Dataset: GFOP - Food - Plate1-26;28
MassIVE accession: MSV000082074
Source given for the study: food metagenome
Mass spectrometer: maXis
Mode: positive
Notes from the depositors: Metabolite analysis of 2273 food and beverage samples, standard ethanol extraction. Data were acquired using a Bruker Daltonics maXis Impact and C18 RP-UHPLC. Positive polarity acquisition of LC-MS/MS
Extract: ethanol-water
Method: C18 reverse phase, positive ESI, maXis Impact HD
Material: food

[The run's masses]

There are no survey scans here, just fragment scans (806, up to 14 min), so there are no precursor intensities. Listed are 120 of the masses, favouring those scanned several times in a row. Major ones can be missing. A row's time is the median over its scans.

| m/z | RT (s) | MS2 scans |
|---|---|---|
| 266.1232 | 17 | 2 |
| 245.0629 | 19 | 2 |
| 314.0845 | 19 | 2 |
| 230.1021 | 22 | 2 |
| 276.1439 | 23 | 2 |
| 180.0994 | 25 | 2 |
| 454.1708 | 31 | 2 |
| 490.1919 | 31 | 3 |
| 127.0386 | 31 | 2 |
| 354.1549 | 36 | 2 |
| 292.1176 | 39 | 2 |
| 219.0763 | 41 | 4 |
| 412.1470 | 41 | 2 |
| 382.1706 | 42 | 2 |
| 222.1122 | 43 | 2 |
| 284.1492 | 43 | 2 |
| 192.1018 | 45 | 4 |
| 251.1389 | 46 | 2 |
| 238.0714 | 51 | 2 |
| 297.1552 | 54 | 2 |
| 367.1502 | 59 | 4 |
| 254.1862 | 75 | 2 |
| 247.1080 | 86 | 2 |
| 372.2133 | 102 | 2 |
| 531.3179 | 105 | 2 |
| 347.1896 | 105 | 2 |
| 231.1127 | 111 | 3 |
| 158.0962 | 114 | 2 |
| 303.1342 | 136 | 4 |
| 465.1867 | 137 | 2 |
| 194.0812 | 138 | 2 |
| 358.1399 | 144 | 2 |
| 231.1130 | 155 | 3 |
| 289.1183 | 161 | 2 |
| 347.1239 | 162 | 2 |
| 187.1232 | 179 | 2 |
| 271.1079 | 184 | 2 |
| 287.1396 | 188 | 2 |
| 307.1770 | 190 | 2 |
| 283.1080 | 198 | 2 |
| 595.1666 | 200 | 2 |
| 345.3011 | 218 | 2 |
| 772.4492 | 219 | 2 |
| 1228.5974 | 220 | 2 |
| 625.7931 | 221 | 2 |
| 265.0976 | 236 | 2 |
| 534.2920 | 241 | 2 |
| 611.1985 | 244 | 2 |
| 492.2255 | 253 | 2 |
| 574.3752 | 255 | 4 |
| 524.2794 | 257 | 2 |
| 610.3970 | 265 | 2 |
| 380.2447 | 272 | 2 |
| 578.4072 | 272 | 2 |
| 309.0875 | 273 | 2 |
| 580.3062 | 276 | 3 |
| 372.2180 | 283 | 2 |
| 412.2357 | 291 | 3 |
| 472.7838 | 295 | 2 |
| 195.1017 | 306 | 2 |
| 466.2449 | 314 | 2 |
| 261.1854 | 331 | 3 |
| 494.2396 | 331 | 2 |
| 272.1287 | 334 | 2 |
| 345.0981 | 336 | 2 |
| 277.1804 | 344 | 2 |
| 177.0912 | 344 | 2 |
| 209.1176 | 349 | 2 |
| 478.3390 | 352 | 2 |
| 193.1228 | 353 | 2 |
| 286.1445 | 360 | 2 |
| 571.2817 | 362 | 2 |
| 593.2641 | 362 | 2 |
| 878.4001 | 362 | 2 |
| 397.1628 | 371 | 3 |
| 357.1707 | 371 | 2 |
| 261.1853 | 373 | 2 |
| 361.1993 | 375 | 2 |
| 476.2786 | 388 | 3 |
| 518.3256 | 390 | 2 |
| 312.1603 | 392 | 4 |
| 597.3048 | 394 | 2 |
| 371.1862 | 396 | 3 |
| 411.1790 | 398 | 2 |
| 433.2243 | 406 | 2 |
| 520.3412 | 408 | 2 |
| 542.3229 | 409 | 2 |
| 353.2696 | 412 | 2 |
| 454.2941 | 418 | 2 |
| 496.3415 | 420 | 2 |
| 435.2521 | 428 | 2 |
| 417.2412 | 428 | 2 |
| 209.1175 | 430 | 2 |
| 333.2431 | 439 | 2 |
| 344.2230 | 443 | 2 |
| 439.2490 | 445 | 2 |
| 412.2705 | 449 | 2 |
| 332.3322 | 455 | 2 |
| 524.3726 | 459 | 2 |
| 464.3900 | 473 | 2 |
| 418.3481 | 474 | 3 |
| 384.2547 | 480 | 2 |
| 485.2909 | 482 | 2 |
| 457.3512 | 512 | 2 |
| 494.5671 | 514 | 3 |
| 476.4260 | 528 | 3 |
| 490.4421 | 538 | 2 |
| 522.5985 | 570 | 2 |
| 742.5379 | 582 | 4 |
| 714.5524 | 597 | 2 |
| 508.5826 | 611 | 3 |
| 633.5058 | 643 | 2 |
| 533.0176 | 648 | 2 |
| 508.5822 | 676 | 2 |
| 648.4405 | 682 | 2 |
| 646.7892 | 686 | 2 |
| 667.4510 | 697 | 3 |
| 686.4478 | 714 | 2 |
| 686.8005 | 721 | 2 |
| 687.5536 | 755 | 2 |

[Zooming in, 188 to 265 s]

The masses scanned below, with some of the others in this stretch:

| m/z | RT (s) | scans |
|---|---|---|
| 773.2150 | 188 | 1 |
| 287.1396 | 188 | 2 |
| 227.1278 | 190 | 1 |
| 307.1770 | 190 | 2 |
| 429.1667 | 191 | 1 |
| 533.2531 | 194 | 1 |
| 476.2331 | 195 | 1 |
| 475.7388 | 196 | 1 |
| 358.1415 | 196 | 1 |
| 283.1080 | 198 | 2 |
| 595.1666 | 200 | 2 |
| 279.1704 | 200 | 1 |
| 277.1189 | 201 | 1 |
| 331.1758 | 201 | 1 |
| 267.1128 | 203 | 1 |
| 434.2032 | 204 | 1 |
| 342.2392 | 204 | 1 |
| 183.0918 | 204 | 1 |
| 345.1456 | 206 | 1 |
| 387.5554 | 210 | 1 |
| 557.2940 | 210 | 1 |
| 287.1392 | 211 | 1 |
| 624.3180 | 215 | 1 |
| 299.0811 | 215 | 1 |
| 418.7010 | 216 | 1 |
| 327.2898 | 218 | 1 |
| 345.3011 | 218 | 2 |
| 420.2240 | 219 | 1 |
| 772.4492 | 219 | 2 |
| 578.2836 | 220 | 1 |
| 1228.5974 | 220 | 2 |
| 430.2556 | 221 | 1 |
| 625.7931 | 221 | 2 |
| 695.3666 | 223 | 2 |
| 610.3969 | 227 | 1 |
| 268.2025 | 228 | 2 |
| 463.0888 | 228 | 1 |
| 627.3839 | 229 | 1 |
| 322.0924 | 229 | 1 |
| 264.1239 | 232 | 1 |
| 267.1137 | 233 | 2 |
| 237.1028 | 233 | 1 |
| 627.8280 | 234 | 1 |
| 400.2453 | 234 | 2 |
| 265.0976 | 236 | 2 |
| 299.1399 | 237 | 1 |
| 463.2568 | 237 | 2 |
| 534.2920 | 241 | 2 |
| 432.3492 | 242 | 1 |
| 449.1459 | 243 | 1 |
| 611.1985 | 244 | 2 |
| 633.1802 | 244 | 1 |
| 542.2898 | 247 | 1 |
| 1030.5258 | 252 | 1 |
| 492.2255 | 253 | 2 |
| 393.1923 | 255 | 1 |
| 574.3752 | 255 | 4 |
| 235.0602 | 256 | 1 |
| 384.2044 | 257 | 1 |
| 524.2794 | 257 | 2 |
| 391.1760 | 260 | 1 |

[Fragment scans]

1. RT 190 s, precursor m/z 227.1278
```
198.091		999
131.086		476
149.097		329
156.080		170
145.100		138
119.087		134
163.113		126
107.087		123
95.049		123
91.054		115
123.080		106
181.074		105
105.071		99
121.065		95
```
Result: Composition C12H19O4+; not identified further. This ion alone may not settle the call.

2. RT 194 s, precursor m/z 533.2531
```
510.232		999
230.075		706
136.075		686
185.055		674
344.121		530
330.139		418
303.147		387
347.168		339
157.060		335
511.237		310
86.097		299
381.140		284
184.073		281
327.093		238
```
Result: Formula: undetermined. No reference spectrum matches.

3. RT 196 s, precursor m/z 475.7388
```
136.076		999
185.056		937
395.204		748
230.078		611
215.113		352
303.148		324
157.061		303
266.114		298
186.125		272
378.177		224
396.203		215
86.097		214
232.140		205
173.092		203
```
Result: By mass alone: 173.092 C7H13N2O3+, 157.061 C6H9N2O3+, 136.076 C8H10NO+, 86.097 C5H12N+. Formula: undetermined. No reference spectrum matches.

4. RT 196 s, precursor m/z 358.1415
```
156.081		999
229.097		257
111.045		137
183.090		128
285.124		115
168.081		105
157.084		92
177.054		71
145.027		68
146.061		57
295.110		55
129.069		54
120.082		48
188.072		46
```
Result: Neutral losses: C5H7NO3 to 229.097. By mass alone: 156.081 C11H10N+, 111.045 C6H7O2+. Formula: undetermined. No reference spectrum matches.

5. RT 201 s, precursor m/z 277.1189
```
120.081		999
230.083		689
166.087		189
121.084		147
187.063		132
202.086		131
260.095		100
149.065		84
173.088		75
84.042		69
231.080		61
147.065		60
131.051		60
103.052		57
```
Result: C14H17N2O4+; most likely C14H16N2O4 as [M+H]+. No structure assigned. Class: Carboxylic acids and derivatives.
Peak assignments: 202.086 C12H12NO2+ (loss of C2H5NO2) | 187.063 C11H9NO2+• | 166.087 C9H12NO2+ | 147.065 C6H11O4+ | 120.081 C8H10N+
Structure candidates for C14H18N2O5 [M+H-H2O]+, most likely first: Glutamylphenylalanine, NC(CCC(=O)NC(Cc1ccccc1)C(=O)O)C(=O)O (0.18) | something else (0.82)

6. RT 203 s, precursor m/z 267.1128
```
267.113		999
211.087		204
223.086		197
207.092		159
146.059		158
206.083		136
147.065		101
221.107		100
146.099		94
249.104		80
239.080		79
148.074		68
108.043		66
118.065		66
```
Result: Tentative composition C16H15N2O2+. A better scan would help confirm this.
Peak assignments: 267.113 C16H15N2O2+ precursor | 223.086 C14H11N2O+ (loss of C2H4O) | 221.107 C15H13N2+ (loss of CH2O2) | 211.087 C13H11N2O+ (loss of C3H4O) | 207.092 C14H11N2+ (loss of C2H4O2) | 206.083 C14H10N2+• | 146.059 C9H8NO+ | 118.065 C8H8N+
Structure candidates for C16H14N2O2 [M+H]+, most likely first: Cc1ccc(Nc2nc3ccc(C)cc3c(=O)o2)cc1 (0.10) | something else (0.90)

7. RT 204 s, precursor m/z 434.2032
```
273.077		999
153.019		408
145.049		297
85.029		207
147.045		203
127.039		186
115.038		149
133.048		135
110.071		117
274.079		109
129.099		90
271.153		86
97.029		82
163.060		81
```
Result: Composition C19H32NO10+; not identified further.

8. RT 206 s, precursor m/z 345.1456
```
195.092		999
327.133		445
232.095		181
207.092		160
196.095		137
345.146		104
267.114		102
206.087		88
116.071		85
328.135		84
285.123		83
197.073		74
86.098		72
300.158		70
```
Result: C18H21N2O5+; most likely C18H20N2O5 as [M+H]+. No structure assigned.
Peak assignments: 345.146 C18H21N2O5+ precursor | 327.133 C18H19N2O4+ (loss of H2O) | 285.123 C16H17N2O3+ (loss of C2H4O2) | 207.092 C14H11N2+ | 195.092 C13H11N2+ | 116.071 C5H10NO2+

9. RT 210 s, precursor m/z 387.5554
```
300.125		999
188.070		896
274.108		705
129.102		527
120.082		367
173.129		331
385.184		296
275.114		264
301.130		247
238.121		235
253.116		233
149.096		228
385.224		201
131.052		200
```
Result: By mass alone: 149.096 C10H13O+, 129.102 C6H13N2O+. Formula: undetermined. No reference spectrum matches.

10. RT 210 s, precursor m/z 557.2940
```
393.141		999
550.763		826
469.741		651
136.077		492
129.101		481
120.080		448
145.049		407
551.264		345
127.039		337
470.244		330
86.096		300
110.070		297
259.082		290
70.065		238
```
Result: By mass alone: 127.039 C6H7O3+, 120.080 C8H10N+, 86.096 C5H12N+, 70.065 C4H8N+. Formula: undetermined. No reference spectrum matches.

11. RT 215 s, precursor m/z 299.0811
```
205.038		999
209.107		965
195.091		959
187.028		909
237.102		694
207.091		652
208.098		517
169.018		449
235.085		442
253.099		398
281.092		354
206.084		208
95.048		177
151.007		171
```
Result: Likely calcium adduct ion: CaC13H15N4O2+.

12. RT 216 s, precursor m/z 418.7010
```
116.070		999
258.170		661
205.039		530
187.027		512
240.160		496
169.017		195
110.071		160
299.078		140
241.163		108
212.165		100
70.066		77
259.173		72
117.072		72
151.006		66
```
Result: By mass alone: 116.070 C5H10NO2+, 110.071 C5H8N3+. Formula: undetermined. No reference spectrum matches.

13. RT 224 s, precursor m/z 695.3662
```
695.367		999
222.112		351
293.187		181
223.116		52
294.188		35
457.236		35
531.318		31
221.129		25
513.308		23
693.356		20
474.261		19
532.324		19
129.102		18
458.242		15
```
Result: C37H51N4O9+; most likely C37H50N4O9 as [M+H]+. No structure assigned. Class: Phenols.
Peak assignments: 695.367 C37H51N4O9+ precursor | 531.318 C28H43N4O6+ | 474.261 C25H36N3O6+ | 293.187 C16H25N2O3+ | 222.112 C12H16NO3+ | 221.129 C12H17N2O2+ | 129.102 C6H13N2O+
Structure candidates for C37H50N4O9 [M+H]+, most likely first: NCCCN(CCCCN(CCCNC(=O)CCc1ccc(O)c(O)c1)C(=O)CCc1ccc(O)c(O)c1)C(=O)CCc1ccc(O)c(O)c1 (0.19) | O=C(CCc1ccc(O)c(O)c1)NCCCNCCCCN(CCCNC(=O)CCc1ccc(O)c(O)c1)C(=O)CCc1ccc(O)c(O)c1 (in silico) (0.19) | something else (0.62)

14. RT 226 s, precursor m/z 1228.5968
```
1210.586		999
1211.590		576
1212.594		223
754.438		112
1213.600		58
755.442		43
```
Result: C56H94NO28+; most likely C56H93NO28 as [M+H]+. No structure assigned. Class: Steroids and steroid derivatives.
Peak assignments: 1211.590 C56H93NO27+• | 1210.586 C56H92NO27+ (loss of H2O) | 754.438 C39H64NO13+

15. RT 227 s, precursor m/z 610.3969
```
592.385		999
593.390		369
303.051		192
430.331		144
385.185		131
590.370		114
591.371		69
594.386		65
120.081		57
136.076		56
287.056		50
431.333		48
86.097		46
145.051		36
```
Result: C33H56NO9+; most likely C33H55NO9 as [M+H]+. No structure assigned. Class: Steroids and steroid derivatives.
Peak assignments: 592.385 C33H54NO8+ (loss of H2O) | 430.331 C27H44NO3+ | 385.185 C19H29O8+ | 303.051 C15H11O7+ | 287.056 C15H11O6+ | 136.076 C8H10NO+ | 120.081 C8H10N+ | 86.097 C5H12N+

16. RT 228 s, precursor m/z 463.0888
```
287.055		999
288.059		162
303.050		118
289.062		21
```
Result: Composition C21H19O12+; not identified further.
Peak assignments: 303.050 C15H11O7+ | 287.055 C15H11O6+
Structure candidates, most likely first: O=C(O)C1OC(Oc2cc3c(O)cc(O)cc3[o+]c2-c2ccc(O)c(O)c2)C(O)C(O)C1O as [M]+ (0.10) | O=C(O)C1OC(Oc2cc(O)c3cc(O)c(-c4ccc(O)c(O)c4)[o+]c3c2)C(O)C(O)C1O as [M]+ (0.05) | Luteolin 7-glucuronide, O=C(O)C1OC(Oc2cc(O)c3c(=O)cc(-c4ccc(O)c(O)c4)oc3c2)C(O)C(O)C1O as [M+H]+ (0.04) | something else (0.81)

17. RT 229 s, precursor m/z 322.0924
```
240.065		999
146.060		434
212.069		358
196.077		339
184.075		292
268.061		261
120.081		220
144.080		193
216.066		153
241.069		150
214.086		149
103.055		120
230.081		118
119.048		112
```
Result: C15H16NO7+; most likely C15H15NO7 as [M+H]+. No structure assigned.
Peak assignments: 268.061 C15H10NO4+ (loss of 3 H2O) | 240.065 C14H10NO3+ | 230.081 C13H12NO3+ (loss of C2H4O4) | 216.066 C12H10NO3+ | 214.086 C13H12NO2+ | 196.077 C13H10NO+ | 184.075 C12H10NO+ | 146.060 C9H8NO+ | 144.080 C10H10N+ | 120.081 C8H10N+ | 119.048 C8H7O+ | 103.055 C8H7+
Structure candidates for C15H15NO7 [M+H]+, most likely first: O=C(O)CC1(O)CC(=O)N(C(Cc2ccccc2)C(=O)O)C1=O (0.14) | O=C(O)C=C(CC(=O)NC(Cc1ccccc1)C(=O)O)C(=O)O (in silico) (0.06) | something else (0.80)

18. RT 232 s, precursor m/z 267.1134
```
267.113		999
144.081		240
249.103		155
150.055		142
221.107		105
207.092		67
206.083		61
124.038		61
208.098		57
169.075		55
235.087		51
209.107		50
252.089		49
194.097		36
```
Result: C16H15N2O2+; most likely C16H14N2O2 as [M+H]+. No structure assigned.
Peak assignments: 267.113 C16H15N2O2+ precursor | 252.089 C15H12N2O2+• | 249.103 C16H13N2O+ (loss of H2O) | 235.087 C15H11N2O+ (loss of CH4O) | 221.107 C15H13N2+ (loss of CH2O2) | 209.107 C14H13N2+ (loss of C2H2O2) | 207.092 C14H11N2+ (loss of C2H4O2) | 206.083 C14H10N2+• | 194.097 C14H12N+ (loss of C2H3NO2) | 169.075 C11H9N2+ (loss of C5H6O2) | 150.055 C8H8NO2+ | 144.081 C10H10N+ | 124.038 C6H6NO2+
Structure candidates for C16H14N2O2 [M+H]+, most likely first: OCc1ccc(C2=NCCc3c2[nH]c2ccccc32)o1 (in silico) (0.13) | something else (0.87)

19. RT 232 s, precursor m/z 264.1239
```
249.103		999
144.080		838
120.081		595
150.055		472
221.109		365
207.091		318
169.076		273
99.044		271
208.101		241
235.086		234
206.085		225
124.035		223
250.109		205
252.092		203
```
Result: Tentative composition C14H18NO4+. Some main peaks are unassigned, so the spectrum may be mixed.

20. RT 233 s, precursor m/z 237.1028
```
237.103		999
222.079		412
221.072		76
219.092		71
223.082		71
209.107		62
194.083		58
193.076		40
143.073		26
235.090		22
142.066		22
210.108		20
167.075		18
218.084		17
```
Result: C15H13N2O+; most likely C15H12N2O as [M+H]+. No structure assigned.
Peak assignments: 237.103 C15H13N2O+ precursor | 222.079 C14H10N2O+• | 219.092 C15H11N2+ (loss of H2O) | 209.107 C14H13N2+ (loss of CO) | 194.083 C13H10N2+• | 193.076 C13H9N2+ (loss of C2H4O) | 142.066 C10H8N+ (loss of C5H5NO)

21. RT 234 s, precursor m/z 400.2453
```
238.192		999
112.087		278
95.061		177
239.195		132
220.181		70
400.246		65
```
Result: C19H34N3O6+; most likely C19H33N3O6 as [M+H]+. No structure assigned.
Peak assignments: 400.246 C19H34N3O6+ precursor | 238.192 C13H24N3O+ | 220.181 C13H22N3+ | 112.087 C5H10N3+ | 95.061 C5H7N2+
Structure candidates for C19H33N3O6 [M+H]+, most likely first: CCCCCCCC(=O)NCCc1cncn1C1OC(CO)C(O)C(O)C1O (in silico) (0.18) | something else (0.82)

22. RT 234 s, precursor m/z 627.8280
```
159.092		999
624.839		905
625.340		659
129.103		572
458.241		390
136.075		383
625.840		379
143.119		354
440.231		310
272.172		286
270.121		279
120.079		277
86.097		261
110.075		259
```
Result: By mass alone: 159.092 C10H11N2+, 86.097 C5H12N+. Formula: undetermined. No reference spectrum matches.

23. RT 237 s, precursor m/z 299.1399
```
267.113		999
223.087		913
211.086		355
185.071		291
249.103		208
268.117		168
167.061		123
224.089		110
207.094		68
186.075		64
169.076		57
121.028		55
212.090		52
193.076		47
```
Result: C17H19N2O3+; most likely C17H18N2O3 as [M+H]+. No structure assigned. Class: Harmala alkaloids.
Peak assignments: 267.113 C16H15N2O2+ (loss of CH4O) | 223.087 C14H11N2O+ (loss of C3H8O2) | 211.086 C13H11N2O+ (loss of C4H8O2) | 193.076 C13H9N2+ | 185.071 C11H9N2O+ | 169.076 C11H9N2+ | 167.061 C11H7N2+ | 121.028 C7H5O2+

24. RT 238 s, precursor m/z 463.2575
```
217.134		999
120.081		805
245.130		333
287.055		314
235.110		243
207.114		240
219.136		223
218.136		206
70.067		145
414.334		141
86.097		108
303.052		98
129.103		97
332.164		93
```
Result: C23H35N4O6+; most likely C23H34N4O6 as [M+H]+. No structure assigned. Class: Polypeptides.
Peak assignments: 332.164 C22H22NO2+ | 235.110 C15H13N3+• | 217.134 C13H17N2O+ | 207.114 C11H15N2O2+ | 129.103 C6H13N2O+ | 120.081 C8H10N+ | 86.097 C5H12N+
Structure candidates for C23H34N4O6 [M+H]+, most likely first: CCC(C)C(NC(=O)C(CO)NC(=O)C(Cc1ccccc1)NC(=O)C1CCCN1)C(=O)O (in silico) (0.08) | CC(C)CC(NC(=O)C(CO)NC(=O)C(Cc1ccccc1)NC(=O)C1CCCN1)C(=O)O (in silico) (0.06) | something else (0.86)

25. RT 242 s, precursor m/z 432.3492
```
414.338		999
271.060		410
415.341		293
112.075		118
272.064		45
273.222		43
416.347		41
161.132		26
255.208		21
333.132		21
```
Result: Composition C27H46NO3+; not identified further. A better scan would help confirm this.
Peak assignments: 414.338 C27H44NO2+ (loss of H2O) | 273.222 C19H29O+ | 112.075 C6H10NO+

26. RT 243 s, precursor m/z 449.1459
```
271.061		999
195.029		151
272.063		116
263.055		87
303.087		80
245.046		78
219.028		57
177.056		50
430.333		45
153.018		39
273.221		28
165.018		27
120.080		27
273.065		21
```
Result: C22H25O10+; most likely C22H24O10 as [M+H]+. No structure assigned. A better scan would help confirm this.
Peak assignments: 303.087 C16H15O6+ | 271.061 C15H11O5+ | 263.055 C13H11O6+ | 219.028 C11H7O5+ | 195.029 C9H7O5+

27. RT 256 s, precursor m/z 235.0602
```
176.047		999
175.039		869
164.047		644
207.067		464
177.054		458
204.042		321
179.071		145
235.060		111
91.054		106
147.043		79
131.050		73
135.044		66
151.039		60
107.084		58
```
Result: Composition C12H11O5+; not identified further.
Peak assignments: 235.060 C12H11O5+ precursor | 204.042 C11H8O4+• | 179.071 C10H11O3+ (loss of C2O2) | 176.047 C10H8O3+• | 175.039 C10H7O3+ (loss of C2H4O2) | 164.047 C9H8O3+• | 151.039 C8H7O3+ (loss of C4H4O2) | 135.044 C8H7O2+ | 91.054 C7H7+
Structure candidates for C12H10O5 [M+H]+, most likely first: COCc1cc(=O)oc2cc3c(cc12)OCO3 (in silico) (0.11) | something else (0.89)

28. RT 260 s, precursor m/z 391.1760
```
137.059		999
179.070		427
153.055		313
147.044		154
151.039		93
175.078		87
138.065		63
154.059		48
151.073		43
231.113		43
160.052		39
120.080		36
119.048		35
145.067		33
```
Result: Tentatively COc1cc(CCC(=O)CC(O)CCc2cc(O)c(O)c(OC)c2)ccc1O (C21H26O7, [M+H]+). Class: Diarylheptanoids.
Peak assignments: 179.070 C10H11O3+ | 153.055 C8H9O3+ | 151.039 C8H7O3+ | 147.044 C9H7O2+ | 137.059 C8H9O2+
Structure candidates for C21H26O7 [M+H]+, most likely first: COc1cc(CCC(=O)CC(O)CCc2cc(O)c(O)c(OC)c2)ccc1O (0.61) | COc1cc(CCC(=O)CC(O)CCc2ccc(O)c(OCO)c2)ccc1O (0.04) | something else (0.35)

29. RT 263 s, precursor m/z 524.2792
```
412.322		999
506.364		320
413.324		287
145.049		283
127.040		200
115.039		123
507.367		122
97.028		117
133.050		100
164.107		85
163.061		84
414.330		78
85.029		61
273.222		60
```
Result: By mass alone: 164.107 C10H14NO+, 133.050 C5H9O4+, 115.039 C5H7O3+, 97.028 C5H5O2+, 85.029 C4H5O2+. Formula: undetermined. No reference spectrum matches.

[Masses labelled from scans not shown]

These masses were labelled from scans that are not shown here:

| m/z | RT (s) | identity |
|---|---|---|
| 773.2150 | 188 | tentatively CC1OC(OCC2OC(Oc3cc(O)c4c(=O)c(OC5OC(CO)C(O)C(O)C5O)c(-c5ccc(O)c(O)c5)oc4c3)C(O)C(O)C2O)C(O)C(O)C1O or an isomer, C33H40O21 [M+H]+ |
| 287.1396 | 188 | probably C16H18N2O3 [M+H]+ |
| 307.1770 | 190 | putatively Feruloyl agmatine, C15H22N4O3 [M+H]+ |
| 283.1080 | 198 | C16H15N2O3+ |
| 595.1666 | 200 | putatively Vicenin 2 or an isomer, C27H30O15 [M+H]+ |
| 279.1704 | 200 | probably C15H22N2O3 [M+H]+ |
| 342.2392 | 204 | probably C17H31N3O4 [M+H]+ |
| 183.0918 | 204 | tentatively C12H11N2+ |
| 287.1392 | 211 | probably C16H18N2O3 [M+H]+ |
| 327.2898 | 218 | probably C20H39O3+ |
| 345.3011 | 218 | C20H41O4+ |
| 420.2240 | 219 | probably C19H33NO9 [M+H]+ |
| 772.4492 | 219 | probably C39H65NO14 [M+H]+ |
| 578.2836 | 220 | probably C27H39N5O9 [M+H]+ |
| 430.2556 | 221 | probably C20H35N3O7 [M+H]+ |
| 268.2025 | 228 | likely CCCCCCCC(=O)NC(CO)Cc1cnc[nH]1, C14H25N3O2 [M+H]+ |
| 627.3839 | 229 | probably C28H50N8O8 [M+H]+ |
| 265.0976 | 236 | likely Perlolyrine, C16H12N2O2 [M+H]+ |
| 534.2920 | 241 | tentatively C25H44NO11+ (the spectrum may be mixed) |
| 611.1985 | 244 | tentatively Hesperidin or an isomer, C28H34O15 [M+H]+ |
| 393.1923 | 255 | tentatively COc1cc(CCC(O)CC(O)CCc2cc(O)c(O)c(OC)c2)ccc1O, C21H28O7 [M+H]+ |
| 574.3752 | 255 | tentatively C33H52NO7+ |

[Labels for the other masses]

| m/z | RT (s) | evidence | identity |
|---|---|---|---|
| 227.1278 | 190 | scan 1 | probably C12H19O4+ |
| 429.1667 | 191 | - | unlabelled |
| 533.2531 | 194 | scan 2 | unlabelled |
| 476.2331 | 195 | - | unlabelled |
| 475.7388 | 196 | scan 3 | unlabelled |
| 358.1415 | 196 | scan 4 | unlabelled |
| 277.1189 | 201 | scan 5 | probably C14H16N2O4 [M+H]+ |
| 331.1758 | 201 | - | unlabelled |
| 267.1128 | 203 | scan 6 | tentatively C16H15N2O2+ |
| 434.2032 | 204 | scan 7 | probably C19H32NO10+ |
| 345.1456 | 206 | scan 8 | probably C18H20N2O5 [M+H]+ |
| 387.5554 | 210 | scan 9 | unlabelled |
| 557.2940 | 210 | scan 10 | unlabelled |
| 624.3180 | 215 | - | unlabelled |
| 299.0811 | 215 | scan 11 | probably a calcium adduct ion |
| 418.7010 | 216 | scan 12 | unlabelled |
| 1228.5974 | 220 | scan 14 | probably C56H93NO28 [M+H]+ |
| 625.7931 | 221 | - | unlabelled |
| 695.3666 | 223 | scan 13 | probably C37H50N4O9 [M+H]+ |
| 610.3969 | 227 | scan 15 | probably C33H55NO9 [M+H]+ |
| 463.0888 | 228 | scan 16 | C21H19O12+ |
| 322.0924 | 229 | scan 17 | probably C15H15NO7 [M+H]+ |
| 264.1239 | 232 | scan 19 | tentatively C14H18NO4+ (the spectrum may be mixed) |
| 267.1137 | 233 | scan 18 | probably C16H14N2O2 [M+H]+ |
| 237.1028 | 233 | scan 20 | probably C15H12N2O [M+H]+ |
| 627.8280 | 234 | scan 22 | unlabelled |
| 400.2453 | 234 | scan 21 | probably C19H33N3O6 [M+H]+ |
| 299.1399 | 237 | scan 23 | probably C17H18N2O3 [M+H]+ |
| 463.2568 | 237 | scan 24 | probably C23H34N4O6 [M+H]+ |
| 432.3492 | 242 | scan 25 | probably C27H46NO3+ |
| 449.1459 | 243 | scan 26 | probably C22H24O10 [M+H]+ |
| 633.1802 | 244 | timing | probably [M+Na]+ of the molecule that gives 611.1985 (tentatively Hesperidin or an isomer) |
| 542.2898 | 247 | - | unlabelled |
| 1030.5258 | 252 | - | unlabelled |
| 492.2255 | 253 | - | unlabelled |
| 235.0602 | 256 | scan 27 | C12H11O5+ |
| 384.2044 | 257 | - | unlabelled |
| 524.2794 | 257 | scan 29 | unlabelled |
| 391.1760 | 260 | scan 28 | tentatively COc1cc(CCC(=O)CC(O)CCc2cc(O)c(O)c(OC)c2)ccc1O, C21H26O7 [M+H]+ |

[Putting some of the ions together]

- At 244 s, 2 masses probably come from one molecule, tentatively Hesperidin or an isomer (C28H34O15): 611.1985 [M+H]+ and 633.1802 [M+Na]+.